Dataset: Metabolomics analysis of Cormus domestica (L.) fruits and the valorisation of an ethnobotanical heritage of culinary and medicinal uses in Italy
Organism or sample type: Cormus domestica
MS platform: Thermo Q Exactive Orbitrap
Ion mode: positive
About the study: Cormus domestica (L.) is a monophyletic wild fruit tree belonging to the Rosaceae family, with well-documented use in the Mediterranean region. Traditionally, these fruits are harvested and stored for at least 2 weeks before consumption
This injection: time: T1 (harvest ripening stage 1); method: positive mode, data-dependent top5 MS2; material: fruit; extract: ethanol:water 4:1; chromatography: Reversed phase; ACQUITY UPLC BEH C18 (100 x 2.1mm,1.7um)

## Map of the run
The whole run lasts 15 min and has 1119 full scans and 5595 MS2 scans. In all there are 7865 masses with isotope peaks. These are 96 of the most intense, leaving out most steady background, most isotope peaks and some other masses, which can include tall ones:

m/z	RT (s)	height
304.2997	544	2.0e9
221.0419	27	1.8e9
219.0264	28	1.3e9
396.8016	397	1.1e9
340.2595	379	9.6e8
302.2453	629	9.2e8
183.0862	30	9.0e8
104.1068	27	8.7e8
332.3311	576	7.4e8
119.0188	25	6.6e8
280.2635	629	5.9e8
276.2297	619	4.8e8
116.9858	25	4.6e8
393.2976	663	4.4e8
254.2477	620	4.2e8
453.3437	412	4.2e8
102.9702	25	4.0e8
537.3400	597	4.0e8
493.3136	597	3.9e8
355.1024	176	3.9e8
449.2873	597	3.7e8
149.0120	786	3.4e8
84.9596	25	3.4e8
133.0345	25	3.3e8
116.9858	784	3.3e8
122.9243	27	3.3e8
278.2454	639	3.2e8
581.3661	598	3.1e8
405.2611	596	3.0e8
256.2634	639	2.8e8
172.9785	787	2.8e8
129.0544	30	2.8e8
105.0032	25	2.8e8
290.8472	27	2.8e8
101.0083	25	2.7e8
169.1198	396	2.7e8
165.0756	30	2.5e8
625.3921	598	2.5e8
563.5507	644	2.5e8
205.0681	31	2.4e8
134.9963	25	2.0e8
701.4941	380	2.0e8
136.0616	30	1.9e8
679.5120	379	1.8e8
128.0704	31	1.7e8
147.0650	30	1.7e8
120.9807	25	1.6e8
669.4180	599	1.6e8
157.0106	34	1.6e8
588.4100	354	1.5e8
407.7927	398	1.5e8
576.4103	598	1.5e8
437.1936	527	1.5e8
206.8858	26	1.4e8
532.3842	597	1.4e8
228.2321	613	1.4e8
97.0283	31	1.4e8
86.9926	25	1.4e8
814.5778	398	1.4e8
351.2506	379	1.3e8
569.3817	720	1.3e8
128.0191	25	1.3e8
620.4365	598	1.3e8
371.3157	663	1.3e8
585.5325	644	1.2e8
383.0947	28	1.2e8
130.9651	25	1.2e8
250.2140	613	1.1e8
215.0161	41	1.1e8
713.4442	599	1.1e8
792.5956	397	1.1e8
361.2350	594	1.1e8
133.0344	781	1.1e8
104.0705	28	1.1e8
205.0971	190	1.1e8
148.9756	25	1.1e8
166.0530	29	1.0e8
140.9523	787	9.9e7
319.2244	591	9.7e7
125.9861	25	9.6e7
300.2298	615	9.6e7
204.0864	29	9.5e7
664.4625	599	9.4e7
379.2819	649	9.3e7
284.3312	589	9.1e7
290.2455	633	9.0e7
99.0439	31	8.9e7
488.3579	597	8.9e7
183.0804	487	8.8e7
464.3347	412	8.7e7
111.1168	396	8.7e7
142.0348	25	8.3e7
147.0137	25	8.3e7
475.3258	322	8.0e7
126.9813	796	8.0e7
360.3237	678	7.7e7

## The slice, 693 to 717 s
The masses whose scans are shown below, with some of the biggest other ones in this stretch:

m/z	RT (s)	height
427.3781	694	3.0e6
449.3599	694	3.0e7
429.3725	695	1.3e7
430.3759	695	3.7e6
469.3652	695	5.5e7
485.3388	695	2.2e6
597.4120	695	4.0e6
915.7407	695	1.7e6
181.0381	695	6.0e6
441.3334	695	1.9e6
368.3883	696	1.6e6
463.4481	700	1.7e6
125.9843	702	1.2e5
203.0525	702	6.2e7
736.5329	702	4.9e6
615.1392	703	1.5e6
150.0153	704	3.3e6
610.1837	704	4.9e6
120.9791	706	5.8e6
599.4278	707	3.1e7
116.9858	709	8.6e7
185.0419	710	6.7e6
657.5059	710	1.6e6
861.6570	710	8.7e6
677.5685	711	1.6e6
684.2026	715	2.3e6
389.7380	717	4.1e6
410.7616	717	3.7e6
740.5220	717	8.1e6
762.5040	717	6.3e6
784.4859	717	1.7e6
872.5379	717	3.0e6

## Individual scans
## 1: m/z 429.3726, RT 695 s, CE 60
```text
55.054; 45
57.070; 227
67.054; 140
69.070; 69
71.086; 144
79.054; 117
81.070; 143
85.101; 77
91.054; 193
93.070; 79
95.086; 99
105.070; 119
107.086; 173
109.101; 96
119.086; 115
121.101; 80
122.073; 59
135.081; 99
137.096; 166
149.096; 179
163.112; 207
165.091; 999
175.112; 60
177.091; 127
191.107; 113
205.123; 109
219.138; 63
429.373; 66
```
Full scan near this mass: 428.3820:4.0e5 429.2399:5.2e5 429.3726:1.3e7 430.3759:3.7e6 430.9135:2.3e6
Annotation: Best ion formula, uncertain: C29H49O2+. This spectrum alone may not be enough to confirm it. Confidence 0.81.
Possible structures for C29H48O2 [M+H]+ (probability):
  0.26 Cc1c(C)c2c(c(C)c1O)C=CC(C)(CCCC(C)CCCC(C)CCCC(C)C)O2
  0.07 CC(=CCC1=C(C)C(=O)C(C)=C(C)C1=O)CCCC(C)CCCC(C)CCCC(C)C
  0.67 something else
Fragment ions:
  429.373: C29H49O2+ precursor
  219.138: C14H19O2+
  205.123: C13H17O2+
  191.107: C12H15O2+
  177.091: C11H13O2+
  175.112: C12H15O+
  165.091: C10H13O2+
  163.112: C11H15O+
  149.096: C10H13O+
  137.096: C9H13O+
  135.081: C9H11O+
  121.101: C9H13+
  119.086: C9H11+
  109.101: C8H13+
  107.086: C8H11+
  105.070: C8H9+
  95.086: C7H11+
  93.070: C7H9+
  91.054: C7H7+
  85.101: C6H13+
  81.070: C6H9+
  79.054: C6H7+
  71.086: C5H11+
  69.070: C5H9+
  67.054: C5H7+
  57.070: C4H9+
  55.054: C4H7+

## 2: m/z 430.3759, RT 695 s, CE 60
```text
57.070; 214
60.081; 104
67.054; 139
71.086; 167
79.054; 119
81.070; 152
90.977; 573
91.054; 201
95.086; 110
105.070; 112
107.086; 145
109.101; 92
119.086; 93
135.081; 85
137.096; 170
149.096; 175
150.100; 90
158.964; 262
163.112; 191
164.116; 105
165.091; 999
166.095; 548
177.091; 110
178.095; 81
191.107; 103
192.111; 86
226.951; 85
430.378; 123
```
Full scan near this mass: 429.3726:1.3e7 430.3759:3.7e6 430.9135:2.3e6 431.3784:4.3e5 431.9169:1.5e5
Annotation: Ion formula C29H49O2+; adduct and structure open. Confidence 0.96. Likely class: Prenol lipids. The selected precursor is its M+1 isotope peak.

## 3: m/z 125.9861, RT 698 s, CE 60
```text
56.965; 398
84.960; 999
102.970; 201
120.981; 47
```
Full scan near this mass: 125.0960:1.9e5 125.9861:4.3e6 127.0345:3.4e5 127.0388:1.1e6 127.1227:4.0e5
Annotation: Reads as calcium adduct ion (CaC3H4NO2+). Confidence 0.65.

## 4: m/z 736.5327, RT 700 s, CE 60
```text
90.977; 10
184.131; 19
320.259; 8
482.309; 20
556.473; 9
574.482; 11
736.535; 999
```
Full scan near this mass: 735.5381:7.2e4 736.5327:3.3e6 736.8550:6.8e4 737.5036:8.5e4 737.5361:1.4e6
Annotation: A weak lead: HexCer 34:2;O3, C40H75NO9, [M+Na]+. Confidence 0.58.
Fragment ions:
  736.535: C40H75NNaO9+ precursor
  574.482: C34H65NNaO4+ (C6H10O5 lost)
  482.309: C24H45NNaO7+
  320.259: C20H34NO2+
  184.131: C8H19NNaO2+

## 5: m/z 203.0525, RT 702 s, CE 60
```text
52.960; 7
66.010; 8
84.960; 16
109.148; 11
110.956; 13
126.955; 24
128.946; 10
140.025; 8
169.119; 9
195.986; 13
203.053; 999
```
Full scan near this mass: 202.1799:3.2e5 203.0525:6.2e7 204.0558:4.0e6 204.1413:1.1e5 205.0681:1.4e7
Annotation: Likely inorganic or metal-containing ion. A better scan would help confirm this. Confidence 0.78.

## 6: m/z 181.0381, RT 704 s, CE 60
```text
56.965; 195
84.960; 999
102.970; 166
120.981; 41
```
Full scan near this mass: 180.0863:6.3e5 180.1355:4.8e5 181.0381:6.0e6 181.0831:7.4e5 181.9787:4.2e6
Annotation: Likely inorganic or metal-containing ion. Confidence 0.80.

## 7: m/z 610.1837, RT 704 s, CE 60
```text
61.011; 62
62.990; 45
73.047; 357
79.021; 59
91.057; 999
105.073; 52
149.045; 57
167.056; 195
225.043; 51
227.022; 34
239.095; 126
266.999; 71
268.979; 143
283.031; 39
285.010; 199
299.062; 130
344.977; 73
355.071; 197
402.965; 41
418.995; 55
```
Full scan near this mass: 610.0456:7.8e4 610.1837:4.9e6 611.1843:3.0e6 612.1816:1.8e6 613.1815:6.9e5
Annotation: Likely siloxane background ion. Confidence 0.95.

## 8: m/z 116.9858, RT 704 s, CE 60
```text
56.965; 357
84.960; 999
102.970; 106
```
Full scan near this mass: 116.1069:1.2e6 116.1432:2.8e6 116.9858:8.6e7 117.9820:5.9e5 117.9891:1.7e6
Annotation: Likely inorganic or metal-containing ion. Confidence 0.80.

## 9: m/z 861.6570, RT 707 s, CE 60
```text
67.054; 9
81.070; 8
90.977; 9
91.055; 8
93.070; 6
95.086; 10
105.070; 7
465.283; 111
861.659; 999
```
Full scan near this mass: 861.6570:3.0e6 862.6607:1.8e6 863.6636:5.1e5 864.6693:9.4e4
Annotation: Low-mass fragments fit 105.070 C8H9+, 95.086 C7H11+, 93.070 C7H9+, 91.055 C7H7+, 81.070 C6H9+, 67.054 C5H7+.

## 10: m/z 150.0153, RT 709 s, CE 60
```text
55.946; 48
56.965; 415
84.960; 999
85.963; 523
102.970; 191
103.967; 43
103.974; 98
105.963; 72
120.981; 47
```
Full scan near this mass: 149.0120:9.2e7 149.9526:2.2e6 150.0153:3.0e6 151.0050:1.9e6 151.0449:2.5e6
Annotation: Likely inorganic or metal-containing ion. Confidence 0.80. The spectrum may be mixed.

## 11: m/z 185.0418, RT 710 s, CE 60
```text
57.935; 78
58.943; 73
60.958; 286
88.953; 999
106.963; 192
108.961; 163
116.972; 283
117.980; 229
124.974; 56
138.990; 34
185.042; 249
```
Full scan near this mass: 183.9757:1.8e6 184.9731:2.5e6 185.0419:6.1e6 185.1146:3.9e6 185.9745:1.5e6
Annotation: Likely inorganic or metal-containing ion. Confidence 0.80. The spectrum may be mixed.

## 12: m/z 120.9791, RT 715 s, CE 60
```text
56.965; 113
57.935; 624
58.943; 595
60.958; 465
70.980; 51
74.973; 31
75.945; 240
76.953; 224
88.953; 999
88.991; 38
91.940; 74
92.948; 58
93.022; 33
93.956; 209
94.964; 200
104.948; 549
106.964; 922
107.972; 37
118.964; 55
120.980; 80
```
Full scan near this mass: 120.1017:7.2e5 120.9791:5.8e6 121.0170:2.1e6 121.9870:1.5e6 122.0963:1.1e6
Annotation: Likely inorganic or metal-containing ion. Confidence 0.80.

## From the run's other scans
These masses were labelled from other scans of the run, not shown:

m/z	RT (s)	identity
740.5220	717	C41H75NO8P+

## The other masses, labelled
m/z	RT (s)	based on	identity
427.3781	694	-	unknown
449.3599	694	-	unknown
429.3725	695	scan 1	tentatively C29H49O2+
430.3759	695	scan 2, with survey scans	probably an isotope peak of 429.3725
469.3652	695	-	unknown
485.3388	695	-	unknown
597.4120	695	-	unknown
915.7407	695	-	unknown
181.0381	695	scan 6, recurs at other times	probably an inorganic or metal-containing ion (perhaps background, or a peak's tail)
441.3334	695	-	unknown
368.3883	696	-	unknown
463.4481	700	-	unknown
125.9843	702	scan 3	probably a calcium adduct ion
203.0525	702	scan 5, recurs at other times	probably an inorganic or metal-containing ion (perhaps background, or a peak's tail)
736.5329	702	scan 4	tentatively HexCer 34:2;O3, C40H75NO9 [M+Na]+
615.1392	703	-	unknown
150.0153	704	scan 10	probably an inorganic or metal-containing ion
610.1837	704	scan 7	probably a siloxane background ion
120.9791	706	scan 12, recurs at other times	probably an inorganic or metal-containing ion (perhaps background, or a peak's tail)
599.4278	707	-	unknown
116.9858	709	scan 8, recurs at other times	probably an inorganic or metal-containing ion (perhaps background, or a peak's tail)
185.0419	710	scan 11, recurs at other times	probably an inorganic or metal-containing ion (perhaps background, or a peak's tail)
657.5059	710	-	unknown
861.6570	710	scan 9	unknown
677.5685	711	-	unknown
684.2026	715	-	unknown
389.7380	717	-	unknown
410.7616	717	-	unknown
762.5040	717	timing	probably [M+Na]+ of the molecule that gives 740.5220 (C41H74NO8P)
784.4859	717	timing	probably [M+2Na-H]+ of the molecule that gives 740.5220 (C41H74NO8P)
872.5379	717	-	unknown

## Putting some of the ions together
- At 717 s, 3 masses probably come from one molecule, C41H74NO8P: 740.5220 [M+H]+, 762.5040 [M+Na]+ and 784.4859 [M+2Na-H]+.